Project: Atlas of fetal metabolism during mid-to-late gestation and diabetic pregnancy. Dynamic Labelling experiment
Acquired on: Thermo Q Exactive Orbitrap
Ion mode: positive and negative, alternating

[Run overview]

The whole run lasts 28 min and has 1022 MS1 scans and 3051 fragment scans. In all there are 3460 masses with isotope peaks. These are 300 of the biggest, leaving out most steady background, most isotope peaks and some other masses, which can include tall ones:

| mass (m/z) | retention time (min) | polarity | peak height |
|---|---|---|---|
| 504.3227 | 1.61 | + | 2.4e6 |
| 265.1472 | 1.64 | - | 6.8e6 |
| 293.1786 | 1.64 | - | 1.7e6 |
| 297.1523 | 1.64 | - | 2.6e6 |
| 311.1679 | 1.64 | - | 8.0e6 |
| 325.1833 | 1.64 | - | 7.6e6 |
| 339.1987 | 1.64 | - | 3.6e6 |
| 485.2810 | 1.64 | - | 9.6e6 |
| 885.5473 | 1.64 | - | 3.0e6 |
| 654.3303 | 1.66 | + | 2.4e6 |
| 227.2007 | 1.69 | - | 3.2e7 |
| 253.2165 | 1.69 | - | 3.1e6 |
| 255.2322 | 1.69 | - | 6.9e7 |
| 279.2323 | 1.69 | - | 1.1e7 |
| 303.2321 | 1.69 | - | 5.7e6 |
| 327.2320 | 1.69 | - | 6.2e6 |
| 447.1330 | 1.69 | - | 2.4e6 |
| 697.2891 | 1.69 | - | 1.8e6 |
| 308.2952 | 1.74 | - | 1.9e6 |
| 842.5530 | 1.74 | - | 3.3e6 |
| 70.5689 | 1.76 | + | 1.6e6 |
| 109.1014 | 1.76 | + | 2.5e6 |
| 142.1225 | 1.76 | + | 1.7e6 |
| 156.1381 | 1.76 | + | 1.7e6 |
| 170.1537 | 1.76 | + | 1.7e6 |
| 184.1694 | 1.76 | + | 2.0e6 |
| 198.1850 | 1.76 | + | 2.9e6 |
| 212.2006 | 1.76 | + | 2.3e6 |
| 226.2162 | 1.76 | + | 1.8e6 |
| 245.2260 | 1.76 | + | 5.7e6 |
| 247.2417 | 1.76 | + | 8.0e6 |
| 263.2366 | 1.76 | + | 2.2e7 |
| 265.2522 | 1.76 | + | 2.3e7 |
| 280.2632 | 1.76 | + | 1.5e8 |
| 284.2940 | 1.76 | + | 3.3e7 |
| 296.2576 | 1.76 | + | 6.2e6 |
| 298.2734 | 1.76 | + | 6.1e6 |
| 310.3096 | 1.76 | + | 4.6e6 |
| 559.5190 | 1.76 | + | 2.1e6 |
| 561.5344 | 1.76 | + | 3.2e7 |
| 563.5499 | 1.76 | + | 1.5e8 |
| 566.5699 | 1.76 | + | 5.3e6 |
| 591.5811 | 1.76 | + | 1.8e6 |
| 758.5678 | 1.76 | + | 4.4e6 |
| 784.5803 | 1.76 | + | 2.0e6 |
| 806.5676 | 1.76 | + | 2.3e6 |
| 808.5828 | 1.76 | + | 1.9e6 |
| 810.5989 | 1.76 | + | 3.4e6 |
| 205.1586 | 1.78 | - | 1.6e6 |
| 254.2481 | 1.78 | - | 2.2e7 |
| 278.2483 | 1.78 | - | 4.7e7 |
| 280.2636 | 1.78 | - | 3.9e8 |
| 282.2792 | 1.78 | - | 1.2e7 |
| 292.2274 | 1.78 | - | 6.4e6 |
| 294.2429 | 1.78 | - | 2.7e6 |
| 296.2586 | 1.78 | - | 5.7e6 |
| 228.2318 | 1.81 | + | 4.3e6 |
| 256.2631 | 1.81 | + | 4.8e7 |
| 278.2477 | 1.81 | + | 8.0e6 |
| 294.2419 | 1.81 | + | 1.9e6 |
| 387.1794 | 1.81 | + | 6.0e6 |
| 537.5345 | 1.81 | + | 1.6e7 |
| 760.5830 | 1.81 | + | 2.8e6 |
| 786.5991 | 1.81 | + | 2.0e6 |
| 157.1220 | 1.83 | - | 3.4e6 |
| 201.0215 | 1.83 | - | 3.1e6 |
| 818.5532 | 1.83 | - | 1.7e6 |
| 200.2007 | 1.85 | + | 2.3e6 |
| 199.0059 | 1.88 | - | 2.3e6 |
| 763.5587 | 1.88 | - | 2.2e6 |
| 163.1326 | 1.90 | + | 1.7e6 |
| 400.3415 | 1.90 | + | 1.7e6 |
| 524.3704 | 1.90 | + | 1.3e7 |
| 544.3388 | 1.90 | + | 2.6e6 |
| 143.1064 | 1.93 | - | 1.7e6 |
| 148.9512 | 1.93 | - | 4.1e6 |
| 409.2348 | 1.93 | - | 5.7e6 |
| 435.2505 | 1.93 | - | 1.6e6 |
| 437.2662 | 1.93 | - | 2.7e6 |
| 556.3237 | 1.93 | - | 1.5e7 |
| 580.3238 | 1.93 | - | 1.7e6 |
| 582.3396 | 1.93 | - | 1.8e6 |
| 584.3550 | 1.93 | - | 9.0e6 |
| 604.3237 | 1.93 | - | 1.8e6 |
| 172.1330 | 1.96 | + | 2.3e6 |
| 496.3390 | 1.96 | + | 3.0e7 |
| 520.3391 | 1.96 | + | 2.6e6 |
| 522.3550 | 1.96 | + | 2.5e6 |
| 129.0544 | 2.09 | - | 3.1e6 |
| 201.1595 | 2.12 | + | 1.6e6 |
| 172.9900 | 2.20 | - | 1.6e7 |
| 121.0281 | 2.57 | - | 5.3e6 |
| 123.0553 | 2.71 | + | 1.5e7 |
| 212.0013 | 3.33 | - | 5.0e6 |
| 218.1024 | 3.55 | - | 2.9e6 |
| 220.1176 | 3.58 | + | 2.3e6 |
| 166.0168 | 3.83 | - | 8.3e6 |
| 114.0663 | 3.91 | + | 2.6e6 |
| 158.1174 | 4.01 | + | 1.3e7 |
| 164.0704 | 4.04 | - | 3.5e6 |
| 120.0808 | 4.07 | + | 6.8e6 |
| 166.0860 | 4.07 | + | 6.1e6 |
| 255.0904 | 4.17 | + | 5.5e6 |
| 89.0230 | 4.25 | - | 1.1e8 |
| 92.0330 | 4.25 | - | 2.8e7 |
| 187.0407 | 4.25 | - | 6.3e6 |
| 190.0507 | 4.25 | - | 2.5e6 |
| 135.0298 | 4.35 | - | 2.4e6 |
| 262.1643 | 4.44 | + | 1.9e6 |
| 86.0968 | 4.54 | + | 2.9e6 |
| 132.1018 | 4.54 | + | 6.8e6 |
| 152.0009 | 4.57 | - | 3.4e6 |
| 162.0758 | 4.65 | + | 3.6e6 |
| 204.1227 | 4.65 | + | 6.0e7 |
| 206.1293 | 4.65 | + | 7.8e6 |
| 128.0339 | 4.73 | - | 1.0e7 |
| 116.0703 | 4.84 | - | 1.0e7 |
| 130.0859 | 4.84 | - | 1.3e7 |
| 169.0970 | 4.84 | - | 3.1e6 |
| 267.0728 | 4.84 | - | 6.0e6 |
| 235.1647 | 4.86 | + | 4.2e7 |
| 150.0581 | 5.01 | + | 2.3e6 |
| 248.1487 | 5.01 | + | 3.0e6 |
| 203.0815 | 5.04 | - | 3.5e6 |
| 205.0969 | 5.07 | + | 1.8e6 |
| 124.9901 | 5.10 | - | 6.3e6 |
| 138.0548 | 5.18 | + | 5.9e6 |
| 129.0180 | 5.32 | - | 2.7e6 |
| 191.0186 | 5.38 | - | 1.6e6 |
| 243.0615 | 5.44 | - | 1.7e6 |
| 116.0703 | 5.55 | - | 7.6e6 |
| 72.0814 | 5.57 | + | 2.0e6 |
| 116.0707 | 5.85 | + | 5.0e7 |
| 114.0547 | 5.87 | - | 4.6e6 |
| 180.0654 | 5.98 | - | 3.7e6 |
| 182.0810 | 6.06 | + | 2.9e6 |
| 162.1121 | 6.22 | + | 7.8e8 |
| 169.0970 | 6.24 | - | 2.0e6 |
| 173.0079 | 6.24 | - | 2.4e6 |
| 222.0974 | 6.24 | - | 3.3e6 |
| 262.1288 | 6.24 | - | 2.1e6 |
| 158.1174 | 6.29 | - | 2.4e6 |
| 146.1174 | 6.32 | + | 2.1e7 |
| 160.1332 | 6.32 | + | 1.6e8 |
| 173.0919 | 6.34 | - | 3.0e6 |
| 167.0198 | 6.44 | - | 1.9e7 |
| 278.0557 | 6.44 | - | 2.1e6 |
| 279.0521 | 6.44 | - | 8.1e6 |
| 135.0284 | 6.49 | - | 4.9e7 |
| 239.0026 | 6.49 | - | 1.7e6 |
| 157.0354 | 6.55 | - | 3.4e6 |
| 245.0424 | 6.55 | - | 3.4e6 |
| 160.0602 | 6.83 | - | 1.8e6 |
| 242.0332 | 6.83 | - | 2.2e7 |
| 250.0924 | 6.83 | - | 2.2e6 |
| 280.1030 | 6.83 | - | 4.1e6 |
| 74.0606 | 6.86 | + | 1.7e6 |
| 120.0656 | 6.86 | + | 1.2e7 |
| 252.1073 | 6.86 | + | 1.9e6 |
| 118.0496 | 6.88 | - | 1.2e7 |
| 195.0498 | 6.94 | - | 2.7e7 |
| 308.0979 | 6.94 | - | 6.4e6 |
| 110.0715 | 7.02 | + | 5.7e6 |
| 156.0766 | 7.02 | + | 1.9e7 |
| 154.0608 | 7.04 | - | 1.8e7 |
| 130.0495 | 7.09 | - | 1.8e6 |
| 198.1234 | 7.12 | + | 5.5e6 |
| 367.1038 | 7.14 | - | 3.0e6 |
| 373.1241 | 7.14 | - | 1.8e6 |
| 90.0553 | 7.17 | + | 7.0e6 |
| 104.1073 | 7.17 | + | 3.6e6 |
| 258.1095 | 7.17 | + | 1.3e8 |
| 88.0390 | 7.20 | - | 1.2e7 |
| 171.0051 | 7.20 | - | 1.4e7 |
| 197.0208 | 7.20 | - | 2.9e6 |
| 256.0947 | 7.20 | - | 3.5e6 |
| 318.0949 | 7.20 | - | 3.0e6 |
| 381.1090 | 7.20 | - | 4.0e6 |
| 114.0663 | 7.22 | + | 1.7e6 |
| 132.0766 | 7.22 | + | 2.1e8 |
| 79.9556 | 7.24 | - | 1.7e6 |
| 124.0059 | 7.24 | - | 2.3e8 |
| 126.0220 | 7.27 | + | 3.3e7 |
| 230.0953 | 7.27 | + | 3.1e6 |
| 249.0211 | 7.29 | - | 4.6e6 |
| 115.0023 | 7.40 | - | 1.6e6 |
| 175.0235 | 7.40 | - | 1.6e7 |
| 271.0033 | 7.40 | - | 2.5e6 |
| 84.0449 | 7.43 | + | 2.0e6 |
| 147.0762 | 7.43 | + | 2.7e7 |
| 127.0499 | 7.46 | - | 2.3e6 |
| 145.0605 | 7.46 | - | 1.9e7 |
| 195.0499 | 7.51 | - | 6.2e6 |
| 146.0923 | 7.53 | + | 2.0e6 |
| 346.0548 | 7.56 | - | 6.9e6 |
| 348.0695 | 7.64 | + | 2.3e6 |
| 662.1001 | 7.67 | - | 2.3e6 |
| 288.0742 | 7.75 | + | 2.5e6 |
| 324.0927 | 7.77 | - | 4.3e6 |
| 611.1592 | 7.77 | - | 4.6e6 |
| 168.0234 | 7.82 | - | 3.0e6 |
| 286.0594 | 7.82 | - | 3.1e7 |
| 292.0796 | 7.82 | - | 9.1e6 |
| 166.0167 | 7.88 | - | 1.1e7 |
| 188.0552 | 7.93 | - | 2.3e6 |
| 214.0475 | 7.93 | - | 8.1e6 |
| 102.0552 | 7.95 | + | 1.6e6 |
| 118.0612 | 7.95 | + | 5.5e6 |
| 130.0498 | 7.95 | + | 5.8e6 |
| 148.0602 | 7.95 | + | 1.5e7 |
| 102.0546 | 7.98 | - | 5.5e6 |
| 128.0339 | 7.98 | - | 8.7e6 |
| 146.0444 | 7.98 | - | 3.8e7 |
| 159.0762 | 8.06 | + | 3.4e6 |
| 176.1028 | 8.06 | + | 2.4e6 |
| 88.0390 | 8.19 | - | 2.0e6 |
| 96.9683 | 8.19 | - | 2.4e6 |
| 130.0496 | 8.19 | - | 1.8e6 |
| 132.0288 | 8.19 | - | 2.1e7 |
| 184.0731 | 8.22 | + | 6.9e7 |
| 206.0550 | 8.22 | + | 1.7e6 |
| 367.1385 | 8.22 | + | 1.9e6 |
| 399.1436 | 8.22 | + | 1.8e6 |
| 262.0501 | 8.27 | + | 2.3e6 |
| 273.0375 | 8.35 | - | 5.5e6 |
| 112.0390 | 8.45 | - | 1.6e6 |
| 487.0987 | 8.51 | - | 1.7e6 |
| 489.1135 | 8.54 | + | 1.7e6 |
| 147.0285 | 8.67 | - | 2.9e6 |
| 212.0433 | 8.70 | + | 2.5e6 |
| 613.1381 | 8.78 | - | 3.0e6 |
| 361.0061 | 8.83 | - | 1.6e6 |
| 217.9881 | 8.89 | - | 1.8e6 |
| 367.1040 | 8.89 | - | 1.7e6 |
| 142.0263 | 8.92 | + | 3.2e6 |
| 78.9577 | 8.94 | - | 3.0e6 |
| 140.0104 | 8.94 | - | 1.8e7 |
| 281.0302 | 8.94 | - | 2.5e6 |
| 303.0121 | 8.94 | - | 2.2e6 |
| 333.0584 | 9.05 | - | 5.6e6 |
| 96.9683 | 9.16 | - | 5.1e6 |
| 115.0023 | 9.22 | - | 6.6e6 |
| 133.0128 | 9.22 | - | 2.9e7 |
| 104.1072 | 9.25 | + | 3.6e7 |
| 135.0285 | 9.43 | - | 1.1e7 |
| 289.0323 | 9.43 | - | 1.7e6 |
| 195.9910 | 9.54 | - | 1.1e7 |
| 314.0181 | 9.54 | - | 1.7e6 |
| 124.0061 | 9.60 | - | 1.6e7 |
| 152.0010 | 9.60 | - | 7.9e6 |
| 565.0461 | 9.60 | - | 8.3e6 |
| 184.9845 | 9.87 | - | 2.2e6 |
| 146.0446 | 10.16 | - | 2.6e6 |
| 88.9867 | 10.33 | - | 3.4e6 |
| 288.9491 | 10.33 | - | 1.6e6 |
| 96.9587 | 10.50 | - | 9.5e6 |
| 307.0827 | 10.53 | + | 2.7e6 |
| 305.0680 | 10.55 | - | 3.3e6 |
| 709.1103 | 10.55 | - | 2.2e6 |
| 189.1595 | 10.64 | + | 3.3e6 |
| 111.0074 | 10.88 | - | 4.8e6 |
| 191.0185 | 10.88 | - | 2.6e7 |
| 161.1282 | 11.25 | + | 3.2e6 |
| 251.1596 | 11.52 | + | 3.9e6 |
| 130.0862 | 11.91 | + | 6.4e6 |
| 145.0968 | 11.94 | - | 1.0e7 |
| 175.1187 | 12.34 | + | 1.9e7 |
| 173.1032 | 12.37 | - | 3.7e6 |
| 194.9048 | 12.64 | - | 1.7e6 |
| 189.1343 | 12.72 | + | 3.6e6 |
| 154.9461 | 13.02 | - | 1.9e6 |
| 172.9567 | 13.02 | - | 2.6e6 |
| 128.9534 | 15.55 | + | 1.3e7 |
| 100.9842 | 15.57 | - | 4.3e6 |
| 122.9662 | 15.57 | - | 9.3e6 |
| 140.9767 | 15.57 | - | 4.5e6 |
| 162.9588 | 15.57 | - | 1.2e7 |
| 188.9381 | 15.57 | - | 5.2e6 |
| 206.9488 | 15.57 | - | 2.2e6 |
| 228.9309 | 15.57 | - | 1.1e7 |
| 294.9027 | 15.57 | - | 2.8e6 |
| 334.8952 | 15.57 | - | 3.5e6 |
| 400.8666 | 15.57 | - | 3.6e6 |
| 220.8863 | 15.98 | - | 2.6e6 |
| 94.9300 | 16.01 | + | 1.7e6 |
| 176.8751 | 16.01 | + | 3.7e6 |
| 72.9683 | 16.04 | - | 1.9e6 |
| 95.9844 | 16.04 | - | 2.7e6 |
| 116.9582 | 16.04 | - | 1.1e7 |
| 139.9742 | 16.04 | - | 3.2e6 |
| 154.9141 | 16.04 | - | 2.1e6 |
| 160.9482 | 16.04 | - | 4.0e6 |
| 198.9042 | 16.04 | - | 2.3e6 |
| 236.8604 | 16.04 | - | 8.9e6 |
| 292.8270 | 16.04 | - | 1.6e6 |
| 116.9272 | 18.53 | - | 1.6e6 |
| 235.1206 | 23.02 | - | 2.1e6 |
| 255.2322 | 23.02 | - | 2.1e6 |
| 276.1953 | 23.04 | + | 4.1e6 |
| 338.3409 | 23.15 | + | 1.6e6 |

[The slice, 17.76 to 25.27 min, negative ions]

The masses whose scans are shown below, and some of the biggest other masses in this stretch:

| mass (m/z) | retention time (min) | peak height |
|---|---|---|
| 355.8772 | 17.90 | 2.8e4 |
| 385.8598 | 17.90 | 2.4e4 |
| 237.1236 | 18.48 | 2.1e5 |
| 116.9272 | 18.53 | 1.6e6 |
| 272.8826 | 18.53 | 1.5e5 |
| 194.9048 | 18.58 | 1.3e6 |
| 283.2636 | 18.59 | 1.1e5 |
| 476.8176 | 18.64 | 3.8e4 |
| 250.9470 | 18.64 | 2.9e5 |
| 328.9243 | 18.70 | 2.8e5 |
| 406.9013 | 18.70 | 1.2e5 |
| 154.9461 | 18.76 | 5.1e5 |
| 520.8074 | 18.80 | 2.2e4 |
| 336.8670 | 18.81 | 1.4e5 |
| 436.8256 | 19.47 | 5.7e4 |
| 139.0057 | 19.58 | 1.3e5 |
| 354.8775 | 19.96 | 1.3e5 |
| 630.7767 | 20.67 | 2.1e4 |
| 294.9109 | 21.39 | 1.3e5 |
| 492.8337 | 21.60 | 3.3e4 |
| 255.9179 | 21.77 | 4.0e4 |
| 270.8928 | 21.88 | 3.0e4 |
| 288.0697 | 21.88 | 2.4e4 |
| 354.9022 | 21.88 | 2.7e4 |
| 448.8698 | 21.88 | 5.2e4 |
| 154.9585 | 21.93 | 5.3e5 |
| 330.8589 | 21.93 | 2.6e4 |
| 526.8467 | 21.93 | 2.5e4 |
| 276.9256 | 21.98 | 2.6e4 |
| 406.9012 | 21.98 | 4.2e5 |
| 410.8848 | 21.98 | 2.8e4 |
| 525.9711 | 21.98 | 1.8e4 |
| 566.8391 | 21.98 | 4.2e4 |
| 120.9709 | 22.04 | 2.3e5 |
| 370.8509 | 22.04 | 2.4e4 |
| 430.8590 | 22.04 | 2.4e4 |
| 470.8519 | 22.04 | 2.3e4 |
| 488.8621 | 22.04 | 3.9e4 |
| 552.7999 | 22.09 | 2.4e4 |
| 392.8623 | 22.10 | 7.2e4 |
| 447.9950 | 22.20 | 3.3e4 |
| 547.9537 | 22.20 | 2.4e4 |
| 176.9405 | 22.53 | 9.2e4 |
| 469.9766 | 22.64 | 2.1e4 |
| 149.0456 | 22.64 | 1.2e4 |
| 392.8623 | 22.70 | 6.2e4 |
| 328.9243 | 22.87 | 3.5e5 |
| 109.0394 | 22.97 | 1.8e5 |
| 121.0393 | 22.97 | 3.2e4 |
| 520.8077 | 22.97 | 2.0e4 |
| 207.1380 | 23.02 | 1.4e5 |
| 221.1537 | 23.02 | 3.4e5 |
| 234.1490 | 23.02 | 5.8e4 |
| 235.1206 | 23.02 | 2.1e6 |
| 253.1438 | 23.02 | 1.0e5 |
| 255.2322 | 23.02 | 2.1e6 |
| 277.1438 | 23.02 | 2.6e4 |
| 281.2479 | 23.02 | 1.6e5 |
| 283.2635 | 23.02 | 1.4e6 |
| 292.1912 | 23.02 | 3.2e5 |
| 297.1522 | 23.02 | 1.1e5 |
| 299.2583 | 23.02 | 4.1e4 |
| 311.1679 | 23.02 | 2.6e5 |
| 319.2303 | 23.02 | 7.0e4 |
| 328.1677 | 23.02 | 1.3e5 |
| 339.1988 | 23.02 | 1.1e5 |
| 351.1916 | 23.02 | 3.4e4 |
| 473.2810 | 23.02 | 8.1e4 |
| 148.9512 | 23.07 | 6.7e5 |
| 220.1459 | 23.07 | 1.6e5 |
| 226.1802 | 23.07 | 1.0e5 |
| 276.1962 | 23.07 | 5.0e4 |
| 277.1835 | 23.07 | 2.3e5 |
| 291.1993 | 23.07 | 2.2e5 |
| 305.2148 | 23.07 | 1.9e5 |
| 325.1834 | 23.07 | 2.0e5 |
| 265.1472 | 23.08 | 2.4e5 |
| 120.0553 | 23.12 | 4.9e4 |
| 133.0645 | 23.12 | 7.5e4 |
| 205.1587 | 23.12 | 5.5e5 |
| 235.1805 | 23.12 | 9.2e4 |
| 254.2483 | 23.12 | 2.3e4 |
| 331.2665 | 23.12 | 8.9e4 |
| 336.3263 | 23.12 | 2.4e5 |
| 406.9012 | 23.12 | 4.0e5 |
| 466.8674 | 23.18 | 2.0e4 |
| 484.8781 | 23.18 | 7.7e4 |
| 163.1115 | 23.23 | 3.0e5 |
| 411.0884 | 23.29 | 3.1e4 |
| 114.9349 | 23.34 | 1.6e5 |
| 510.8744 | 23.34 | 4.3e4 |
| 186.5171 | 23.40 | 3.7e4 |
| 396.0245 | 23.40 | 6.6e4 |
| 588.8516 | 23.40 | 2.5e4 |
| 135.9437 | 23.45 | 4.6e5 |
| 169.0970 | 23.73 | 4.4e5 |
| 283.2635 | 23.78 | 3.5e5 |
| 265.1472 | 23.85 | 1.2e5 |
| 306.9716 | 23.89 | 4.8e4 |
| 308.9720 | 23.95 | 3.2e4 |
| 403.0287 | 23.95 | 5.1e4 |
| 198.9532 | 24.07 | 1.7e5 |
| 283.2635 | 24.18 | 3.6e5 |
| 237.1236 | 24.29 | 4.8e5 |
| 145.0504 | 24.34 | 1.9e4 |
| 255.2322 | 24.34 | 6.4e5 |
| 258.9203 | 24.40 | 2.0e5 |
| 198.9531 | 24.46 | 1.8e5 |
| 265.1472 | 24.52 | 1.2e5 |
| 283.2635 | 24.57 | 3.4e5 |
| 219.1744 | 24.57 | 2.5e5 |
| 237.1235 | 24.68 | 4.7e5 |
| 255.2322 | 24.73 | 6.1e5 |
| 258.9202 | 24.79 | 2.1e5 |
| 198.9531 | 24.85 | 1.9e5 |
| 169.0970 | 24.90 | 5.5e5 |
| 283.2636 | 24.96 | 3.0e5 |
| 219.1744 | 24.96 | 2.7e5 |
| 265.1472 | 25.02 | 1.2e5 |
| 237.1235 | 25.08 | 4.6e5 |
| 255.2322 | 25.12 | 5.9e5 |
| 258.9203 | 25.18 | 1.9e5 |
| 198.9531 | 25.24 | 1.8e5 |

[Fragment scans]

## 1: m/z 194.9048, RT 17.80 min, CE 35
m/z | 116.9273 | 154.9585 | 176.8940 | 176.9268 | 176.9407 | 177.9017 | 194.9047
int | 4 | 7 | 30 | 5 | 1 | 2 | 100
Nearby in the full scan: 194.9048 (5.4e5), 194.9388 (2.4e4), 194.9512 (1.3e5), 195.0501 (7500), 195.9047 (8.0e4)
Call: Reads as inorganic or metal-containing ion.

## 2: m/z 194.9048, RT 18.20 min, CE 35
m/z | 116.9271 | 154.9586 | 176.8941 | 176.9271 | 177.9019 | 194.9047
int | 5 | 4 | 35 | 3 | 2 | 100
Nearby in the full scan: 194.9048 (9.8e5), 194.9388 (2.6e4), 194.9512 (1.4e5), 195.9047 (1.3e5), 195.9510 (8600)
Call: Reads as inorganic or metal-containing ion.

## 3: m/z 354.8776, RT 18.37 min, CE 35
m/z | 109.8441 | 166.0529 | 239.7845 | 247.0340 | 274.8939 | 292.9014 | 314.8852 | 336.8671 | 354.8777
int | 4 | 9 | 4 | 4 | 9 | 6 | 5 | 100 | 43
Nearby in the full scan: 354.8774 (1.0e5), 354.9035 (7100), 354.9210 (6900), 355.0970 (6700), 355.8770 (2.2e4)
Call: Reads as inorganic or metal-containing ion.

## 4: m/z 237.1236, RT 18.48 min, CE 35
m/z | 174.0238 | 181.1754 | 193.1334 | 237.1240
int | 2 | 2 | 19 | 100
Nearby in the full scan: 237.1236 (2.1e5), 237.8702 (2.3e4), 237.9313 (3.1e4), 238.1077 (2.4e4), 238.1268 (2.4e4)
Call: Composition C12H17N2O3-; not identified further. This scan alone may not settle the call.

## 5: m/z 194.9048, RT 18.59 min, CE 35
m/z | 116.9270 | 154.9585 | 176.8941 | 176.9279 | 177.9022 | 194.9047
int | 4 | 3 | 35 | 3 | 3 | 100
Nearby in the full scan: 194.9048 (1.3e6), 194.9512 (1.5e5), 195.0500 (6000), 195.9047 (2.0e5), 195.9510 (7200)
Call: Reads as inorganic or metal-containing ion.

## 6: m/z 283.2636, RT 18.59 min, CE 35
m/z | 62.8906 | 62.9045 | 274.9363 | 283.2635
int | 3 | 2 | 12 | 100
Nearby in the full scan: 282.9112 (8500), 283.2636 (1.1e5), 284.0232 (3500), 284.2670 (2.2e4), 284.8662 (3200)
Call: Composition C18H35O2-; not identified further.

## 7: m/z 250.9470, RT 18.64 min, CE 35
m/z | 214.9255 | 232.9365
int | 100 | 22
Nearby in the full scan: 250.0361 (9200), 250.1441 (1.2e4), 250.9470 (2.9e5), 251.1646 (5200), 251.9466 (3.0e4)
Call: Reads as inorganic or metal-containing ion.

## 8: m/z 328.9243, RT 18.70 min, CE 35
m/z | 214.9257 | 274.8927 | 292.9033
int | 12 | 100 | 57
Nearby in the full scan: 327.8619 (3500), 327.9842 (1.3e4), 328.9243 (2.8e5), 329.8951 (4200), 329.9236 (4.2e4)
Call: Reads as inorganic or metal-containing ion.

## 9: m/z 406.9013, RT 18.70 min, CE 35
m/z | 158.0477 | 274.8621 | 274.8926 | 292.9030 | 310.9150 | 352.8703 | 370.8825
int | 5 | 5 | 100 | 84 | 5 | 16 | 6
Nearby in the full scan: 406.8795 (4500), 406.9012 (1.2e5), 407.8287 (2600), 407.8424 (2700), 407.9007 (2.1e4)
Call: Reads as inorganic or metal-containing ion.

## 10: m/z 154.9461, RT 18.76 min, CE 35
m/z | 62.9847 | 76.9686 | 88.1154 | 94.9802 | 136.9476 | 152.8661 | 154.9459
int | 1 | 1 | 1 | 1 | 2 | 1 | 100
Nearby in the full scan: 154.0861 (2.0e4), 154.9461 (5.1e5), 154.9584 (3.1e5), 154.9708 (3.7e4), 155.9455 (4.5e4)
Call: Reads as inorganic or metal-containing ion. This scan alone may not settle the call.

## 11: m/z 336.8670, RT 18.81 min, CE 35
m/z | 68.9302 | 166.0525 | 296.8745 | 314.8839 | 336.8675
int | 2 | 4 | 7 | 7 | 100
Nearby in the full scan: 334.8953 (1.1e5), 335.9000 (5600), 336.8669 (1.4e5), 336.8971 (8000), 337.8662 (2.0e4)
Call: Reads as inorganic or metal-containing ion.

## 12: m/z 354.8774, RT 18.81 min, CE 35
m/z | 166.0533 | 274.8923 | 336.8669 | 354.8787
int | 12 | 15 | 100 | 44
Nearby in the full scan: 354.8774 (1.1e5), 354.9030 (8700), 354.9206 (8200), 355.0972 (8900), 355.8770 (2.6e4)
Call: Reads as inorganic or metal-containing ion.

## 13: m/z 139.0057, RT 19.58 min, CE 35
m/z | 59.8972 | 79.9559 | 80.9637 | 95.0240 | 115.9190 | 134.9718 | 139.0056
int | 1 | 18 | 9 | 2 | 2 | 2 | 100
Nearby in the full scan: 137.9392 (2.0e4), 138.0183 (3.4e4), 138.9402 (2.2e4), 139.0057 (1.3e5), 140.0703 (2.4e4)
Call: Reads as inorganic or metal-containing ion.

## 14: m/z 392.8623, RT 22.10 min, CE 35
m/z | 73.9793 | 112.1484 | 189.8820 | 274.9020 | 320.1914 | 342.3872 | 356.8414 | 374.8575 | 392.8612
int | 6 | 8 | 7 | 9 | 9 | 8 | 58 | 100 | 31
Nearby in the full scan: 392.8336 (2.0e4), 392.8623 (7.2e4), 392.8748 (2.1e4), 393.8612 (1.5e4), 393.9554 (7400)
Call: Reads as inorganic or metal-containing ion.

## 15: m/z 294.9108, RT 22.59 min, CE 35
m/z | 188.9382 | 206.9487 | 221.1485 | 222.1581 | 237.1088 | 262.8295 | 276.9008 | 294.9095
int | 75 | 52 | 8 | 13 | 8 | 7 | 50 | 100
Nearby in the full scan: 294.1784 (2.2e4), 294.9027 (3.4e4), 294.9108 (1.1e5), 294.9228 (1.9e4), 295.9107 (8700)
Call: Reads as inorganic or metal-containing ion.

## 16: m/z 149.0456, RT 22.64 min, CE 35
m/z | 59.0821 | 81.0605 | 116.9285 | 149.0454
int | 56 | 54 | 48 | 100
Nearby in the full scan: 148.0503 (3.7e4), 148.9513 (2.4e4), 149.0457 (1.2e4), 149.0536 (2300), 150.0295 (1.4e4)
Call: Best ion formula, uncertain: C5H9O5-. The spectrum may be mixed.

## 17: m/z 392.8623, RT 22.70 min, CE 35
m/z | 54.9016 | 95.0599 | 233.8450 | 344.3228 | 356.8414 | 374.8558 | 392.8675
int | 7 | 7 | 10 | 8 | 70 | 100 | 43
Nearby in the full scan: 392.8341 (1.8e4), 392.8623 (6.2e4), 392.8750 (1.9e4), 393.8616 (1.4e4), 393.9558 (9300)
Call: Reads as inorganic or metal-containing ion.

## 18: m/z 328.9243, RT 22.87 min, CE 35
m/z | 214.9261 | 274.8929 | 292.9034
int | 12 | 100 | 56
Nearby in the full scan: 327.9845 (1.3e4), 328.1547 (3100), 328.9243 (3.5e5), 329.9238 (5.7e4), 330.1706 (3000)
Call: Reads as inorganic or metal-containing ion.

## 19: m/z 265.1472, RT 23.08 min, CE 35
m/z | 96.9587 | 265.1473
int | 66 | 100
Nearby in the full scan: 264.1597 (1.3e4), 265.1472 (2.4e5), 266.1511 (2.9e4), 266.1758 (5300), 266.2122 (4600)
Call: Ion C12H25O4S-, likely [M-H]- of C12H26O4S; structure open.

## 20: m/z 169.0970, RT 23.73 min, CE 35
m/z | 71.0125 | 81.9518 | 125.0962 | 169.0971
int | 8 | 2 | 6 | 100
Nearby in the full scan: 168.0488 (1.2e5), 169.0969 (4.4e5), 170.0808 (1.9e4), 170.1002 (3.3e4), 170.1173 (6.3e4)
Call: Best ion formula, uncertain: C8H13N2O2-. This spectrum alone may not be enough to confirm it.

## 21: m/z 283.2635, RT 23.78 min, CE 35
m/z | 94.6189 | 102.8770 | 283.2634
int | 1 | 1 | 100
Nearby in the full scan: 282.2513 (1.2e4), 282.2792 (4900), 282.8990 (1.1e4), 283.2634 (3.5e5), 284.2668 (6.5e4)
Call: Composition C18H35O2-; not identified further. This scan alone may not settle the call.

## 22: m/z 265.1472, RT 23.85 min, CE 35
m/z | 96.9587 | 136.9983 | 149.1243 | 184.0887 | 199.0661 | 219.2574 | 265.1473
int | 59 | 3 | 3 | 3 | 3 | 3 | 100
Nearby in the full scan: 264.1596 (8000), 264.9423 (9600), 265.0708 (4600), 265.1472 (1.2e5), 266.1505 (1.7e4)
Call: Ion C12H25O4S-, likely [M-H]- of C12H26O4S; structure open.

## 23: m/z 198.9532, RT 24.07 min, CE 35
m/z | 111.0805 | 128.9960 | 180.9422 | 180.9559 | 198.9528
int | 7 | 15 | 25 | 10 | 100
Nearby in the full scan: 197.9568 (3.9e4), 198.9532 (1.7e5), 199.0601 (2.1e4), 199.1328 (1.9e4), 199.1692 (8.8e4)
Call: Reads as inorganic or metal-containing ion. The spectrum may be mixed.

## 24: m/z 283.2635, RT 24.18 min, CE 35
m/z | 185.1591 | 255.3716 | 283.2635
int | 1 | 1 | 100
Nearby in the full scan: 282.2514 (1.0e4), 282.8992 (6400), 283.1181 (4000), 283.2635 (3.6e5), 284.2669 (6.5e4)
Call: Composition C18H35O2-; not identified further. This scan alone may not settle the call.

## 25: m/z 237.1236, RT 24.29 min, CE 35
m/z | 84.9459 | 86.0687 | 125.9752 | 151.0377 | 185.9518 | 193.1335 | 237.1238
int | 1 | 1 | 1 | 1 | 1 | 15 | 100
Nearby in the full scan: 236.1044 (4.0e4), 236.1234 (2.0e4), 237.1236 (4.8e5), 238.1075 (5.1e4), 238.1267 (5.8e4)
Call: Composition C12H17N2O3-; not identified further. This scan alone may not settle the call.
Peak formulas, by exact mass:
m/z 237.1238 precursor
m/z 193.1335 C11H17N2O- loss of CO2

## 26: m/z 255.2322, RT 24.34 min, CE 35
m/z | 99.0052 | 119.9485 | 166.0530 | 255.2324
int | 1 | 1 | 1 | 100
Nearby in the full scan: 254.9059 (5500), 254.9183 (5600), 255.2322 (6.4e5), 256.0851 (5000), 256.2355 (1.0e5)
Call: Composition C16H31O2-; not identified further.

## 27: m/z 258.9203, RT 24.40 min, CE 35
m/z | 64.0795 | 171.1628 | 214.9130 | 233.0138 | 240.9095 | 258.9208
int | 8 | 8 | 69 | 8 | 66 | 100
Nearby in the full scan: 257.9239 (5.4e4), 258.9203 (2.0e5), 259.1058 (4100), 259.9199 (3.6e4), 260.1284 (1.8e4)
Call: Reads as inorganic or metal-containing ion.

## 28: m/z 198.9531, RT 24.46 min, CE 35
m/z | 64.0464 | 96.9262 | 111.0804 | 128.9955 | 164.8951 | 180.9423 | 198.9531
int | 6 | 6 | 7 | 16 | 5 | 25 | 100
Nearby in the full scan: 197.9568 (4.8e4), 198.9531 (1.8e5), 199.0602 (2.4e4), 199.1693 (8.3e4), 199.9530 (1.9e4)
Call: Reads as inorganic or metal-containing ion. This scan alone may not settle the call.

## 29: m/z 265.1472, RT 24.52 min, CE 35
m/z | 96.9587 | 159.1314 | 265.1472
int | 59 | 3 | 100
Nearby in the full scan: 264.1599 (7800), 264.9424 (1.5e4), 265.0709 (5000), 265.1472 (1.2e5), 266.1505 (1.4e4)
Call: Composition C12H25O4S-; not identified further. This scan alone may not settle the call.

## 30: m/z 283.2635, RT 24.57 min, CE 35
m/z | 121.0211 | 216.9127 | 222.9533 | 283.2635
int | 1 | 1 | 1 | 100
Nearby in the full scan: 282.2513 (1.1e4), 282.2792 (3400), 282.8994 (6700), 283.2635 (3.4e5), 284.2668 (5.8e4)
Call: Composition C18H35O2-; not identified further.

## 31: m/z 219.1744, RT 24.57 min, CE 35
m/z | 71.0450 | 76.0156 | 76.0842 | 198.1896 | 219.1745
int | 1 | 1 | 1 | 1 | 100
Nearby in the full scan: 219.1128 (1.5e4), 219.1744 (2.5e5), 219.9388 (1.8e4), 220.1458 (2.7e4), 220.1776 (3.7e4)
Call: Best ion formula, uncertain: C15H23O-.

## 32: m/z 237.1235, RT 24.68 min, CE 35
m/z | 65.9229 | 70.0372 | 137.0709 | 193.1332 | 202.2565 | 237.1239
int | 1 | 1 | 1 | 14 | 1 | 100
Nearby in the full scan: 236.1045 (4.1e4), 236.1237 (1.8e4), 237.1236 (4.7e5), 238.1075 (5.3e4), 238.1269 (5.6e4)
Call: Composition C12H17N2O3-; not identified further. This scan alone may not settle the call.

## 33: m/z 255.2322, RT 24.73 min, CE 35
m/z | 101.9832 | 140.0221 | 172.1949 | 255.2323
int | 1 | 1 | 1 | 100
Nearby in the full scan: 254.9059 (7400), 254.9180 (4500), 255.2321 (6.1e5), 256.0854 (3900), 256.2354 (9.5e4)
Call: Composition C16H31O2-; not identified further.

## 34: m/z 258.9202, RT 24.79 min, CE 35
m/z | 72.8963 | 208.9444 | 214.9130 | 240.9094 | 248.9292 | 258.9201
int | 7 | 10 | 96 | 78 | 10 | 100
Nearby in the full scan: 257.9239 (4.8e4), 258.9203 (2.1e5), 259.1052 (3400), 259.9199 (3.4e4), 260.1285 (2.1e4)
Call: Reads as inorganic or metal-containing ion.

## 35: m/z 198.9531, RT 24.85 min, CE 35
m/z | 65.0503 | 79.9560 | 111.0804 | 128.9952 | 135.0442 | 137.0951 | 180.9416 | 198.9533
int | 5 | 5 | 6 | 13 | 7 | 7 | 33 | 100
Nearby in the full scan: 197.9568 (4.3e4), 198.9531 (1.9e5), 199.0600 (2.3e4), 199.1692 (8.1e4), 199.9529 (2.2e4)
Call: Reads as inorganic or metal-containing ion. This scan alone may not settle the call.

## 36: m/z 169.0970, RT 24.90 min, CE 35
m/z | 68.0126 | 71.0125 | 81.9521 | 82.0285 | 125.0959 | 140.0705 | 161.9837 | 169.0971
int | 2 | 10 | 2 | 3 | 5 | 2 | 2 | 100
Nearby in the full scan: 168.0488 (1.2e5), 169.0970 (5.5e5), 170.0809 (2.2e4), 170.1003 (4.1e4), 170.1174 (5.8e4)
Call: Composition C8H13N2O2-; not identified further. This scan alone may not settle the call.

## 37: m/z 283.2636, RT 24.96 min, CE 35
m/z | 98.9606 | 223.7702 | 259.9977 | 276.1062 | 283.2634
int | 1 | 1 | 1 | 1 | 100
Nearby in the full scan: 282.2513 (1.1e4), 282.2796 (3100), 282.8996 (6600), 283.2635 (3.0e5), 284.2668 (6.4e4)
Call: Composition C18H35O2-; not identified further.

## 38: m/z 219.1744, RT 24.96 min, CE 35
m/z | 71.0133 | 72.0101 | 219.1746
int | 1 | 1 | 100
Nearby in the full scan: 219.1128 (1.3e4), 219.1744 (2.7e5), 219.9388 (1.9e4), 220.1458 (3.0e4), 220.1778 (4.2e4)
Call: Best ion formula, uncertain: C15H23O-. This scan alone may not settle the call.

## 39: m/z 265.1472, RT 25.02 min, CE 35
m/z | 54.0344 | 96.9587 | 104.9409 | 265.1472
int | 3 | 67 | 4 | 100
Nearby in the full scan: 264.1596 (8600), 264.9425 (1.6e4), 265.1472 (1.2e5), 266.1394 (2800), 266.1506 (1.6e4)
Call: Best ion formula, uncertain: C12H25O4S-.

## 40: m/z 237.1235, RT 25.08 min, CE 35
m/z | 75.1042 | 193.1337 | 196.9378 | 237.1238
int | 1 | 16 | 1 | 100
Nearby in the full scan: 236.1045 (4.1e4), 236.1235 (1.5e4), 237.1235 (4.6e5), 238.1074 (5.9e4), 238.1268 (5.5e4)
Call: Composition C12H17N2O3-; not identified further. This scan alone may not settle the call.
Peak formulas, by exact mass:
m/z 237.1238 precursor
m/z 193.1337 C11H17N2O- loss of CO2

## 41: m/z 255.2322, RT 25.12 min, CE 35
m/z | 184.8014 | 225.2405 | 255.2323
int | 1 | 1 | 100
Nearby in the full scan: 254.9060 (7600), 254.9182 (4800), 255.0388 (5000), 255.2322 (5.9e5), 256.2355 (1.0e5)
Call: Best ion formula, uncertain: C16H31O2-. This scan alone may not settle the call.

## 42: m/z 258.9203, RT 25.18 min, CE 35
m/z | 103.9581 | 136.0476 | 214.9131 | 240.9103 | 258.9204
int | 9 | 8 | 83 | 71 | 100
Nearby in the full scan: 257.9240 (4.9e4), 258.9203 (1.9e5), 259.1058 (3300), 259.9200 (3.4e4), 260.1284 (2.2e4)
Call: Reads as inorganic or metal-containing ion.

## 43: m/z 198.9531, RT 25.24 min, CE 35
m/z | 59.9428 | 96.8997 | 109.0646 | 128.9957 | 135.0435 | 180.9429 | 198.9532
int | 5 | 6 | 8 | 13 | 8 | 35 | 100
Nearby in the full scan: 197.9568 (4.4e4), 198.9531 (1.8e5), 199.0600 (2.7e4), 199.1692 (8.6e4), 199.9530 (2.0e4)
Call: Reads as inorganic or metal-containing ion. This scan alone may not settle the call.

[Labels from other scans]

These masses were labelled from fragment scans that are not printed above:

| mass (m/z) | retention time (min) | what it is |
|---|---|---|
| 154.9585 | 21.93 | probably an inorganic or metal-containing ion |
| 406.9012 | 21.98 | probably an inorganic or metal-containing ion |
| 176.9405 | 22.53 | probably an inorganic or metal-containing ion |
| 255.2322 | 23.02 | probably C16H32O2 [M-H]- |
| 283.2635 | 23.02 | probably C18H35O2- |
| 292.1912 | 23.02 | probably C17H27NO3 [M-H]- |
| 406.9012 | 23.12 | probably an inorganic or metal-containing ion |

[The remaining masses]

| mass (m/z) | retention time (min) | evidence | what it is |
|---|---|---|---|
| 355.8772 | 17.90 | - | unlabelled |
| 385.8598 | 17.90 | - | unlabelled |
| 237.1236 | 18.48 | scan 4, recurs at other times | probably C12H17N2O3- (perhaps background, or a peak's tail) |
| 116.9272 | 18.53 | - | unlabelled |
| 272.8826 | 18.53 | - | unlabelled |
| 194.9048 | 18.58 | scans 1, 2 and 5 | probably an inorganic or metal-containing ion |
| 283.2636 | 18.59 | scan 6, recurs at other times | probably C18H35O2- (perhaps background, or a peak's tail) |
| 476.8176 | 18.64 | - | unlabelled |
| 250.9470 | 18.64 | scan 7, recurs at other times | probably an inorganic or metal-containing ion (perhaps background, or a peak's tail) |
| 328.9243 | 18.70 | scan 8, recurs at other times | probably an inorganic or metal-containing ion (perhaps background, or a peak's tail) |
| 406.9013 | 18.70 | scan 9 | probably an inorganic or metal-containing ion |
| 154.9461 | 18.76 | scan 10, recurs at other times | probably an inorganic or metal-containing ion (perhaps background, or a peak's tail) |
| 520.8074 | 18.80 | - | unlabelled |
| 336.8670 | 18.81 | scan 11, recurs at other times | probably an inorganic or metal-containing ion (perhaps background, or a peak's tail) |
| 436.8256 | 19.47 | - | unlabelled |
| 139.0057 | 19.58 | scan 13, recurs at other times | probably an inorganic or metal-containing ion (perhaps background, or a peak's tail) |
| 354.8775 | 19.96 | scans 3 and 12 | probably an inorganic or metal-containing ion |
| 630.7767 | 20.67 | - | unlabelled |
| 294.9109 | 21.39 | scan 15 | probably an inorganic or metal-containing ion |
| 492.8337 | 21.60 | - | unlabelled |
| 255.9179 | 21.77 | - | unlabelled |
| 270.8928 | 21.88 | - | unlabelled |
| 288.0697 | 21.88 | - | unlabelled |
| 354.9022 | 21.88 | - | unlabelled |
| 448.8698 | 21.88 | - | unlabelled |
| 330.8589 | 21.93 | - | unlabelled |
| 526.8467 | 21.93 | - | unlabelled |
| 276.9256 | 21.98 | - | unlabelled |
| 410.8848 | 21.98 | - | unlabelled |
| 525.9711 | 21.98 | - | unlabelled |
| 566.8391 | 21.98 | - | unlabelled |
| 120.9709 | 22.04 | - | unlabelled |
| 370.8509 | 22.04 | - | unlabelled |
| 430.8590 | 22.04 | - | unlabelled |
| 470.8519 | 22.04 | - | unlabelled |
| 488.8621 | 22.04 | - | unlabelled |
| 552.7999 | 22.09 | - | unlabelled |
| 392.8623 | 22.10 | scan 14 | probably an inorganic or metal-containing ion |
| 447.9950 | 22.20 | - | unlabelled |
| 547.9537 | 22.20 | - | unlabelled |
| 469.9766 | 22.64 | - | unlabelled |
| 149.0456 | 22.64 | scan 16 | tentatively C5H9O5- (the spectrum may be mixed) |
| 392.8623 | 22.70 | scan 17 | probably an inorganic or metal-containing ion |
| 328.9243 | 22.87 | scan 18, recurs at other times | probably an inorganic or metal-containing ion (perhaps background, or a peak's tail) |
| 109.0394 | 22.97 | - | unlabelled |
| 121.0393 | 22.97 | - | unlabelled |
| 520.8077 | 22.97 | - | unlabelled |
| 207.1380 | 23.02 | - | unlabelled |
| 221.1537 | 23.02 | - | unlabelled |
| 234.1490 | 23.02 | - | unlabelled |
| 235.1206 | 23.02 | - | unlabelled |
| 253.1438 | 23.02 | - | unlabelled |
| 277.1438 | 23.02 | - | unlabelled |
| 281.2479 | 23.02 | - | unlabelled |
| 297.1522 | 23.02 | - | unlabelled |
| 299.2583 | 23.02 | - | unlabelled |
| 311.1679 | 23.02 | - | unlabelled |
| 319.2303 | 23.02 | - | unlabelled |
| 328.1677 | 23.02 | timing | probably [M+Cl]- of the molecule that gives 292.1912 (C17H27NO3) |
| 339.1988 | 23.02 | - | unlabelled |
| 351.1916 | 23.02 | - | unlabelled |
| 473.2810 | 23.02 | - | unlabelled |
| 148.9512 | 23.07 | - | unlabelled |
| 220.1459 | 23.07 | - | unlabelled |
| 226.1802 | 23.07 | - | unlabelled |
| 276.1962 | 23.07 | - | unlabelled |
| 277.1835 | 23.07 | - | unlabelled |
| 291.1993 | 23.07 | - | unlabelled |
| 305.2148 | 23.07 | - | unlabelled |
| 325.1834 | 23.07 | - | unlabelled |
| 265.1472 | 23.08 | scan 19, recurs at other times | probably C12H26O4S [M-H]- (perhaps background, or a peak's tail) |
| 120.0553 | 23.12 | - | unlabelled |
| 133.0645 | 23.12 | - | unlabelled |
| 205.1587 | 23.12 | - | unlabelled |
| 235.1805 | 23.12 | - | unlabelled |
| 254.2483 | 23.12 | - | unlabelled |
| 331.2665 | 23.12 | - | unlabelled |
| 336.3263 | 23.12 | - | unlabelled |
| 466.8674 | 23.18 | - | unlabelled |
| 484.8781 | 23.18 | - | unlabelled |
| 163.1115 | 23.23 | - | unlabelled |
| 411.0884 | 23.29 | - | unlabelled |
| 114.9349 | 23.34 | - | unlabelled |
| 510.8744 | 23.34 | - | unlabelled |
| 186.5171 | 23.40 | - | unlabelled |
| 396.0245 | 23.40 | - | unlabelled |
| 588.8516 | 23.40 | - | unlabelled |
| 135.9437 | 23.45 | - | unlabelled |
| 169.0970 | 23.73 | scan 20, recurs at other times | tentatively C8H13N2O2- (perhaps background, or a peak's tail) |
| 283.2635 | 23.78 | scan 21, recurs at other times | probably C18H35O2- (perhaps background, or a peak's tail) |
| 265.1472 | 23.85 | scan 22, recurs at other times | probably C12H26O4S [M-H]- (perhaps background, or a peak's tail) |
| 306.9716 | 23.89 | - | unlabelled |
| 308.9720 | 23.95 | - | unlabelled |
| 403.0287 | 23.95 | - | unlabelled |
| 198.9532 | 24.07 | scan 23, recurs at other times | probably an inorganic or metal-containing ion (perhaps background, or a peak's tail) |
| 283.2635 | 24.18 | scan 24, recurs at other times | probably C18H35O2- (perhaps background, or a peak's tail) |
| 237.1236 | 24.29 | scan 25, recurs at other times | probably C12H17N2O3- (perhaps background, or a peak's tail) |
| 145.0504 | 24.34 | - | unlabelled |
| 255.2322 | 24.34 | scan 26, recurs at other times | probably C16H31O2- (perhaps background, or a peak's tail) |
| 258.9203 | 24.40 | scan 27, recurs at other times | probably an inorganic or metal-containing ion (perhaps background, or a peak's tail) |
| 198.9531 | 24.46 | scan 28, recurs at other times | probably an inorganic or metal-containing ion (perhaps background, or a peak's tail) |
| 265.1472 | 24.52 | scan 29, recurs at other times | probably C12H25O4S- (perhaps background, or a peak's tail) |
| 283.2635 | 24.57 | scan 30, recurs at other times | probably C18H35O2- (perhaps background, or a peak's tail) |
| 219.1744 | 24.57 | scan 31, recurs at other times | tentatively C15H23O- (perhaps background, or a peak's tail) |
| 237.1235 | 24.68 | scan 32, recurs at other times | probably C12H17N2O3- (perhaps background, or a peak's tail) |
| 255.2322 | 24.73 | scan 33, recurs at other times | probably C16H31O2- (perhaps background, or a peak's tail) |
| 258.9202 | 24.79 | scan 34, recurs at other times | probably an inorganic or metal-containing ion (perhaps background, or a peak's tail) |
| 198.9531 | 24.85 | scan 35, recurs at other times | probably an inorganic or metal-containing ion (perhaps background, or a peak's tail) |
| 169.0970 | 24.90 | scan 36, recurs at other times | probably C8H13N2O2- (perhaps background, or a peak's tail) |
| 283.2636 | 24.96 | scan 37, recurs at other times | probably C18H35O2- (perhaps background, or a peak's tail) |
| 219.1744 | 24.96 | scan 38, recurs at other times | tentatively C15H23O- (perhaps background, or a peak's tail) |
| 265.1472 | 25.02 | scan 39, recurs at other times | tentatively C12H25O4S- (perhaps background, or a peak's tail) |
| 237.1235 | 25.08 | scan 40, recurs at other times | probably C12H17N2O3- (perhaps background, or a peak's tail) |
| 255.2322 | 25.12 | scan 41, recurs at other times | tentatively C16H31O2- (perhaps background, or a peak's tail) |
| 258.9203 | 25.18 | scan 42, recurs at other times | probably an inorganic or metal-containing ion (perhaps background, or a peak's tail) |
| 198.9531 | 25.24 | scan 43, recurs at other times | probably an inorganic or metal-containing ion (perhaps background, or a peak's tail) |

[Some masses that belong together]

- At 23.02 min, 2 masses probably come from one molecule, C17H27NO3: 292.1912 [M-H]- and 328.1677 [M+Cl]-.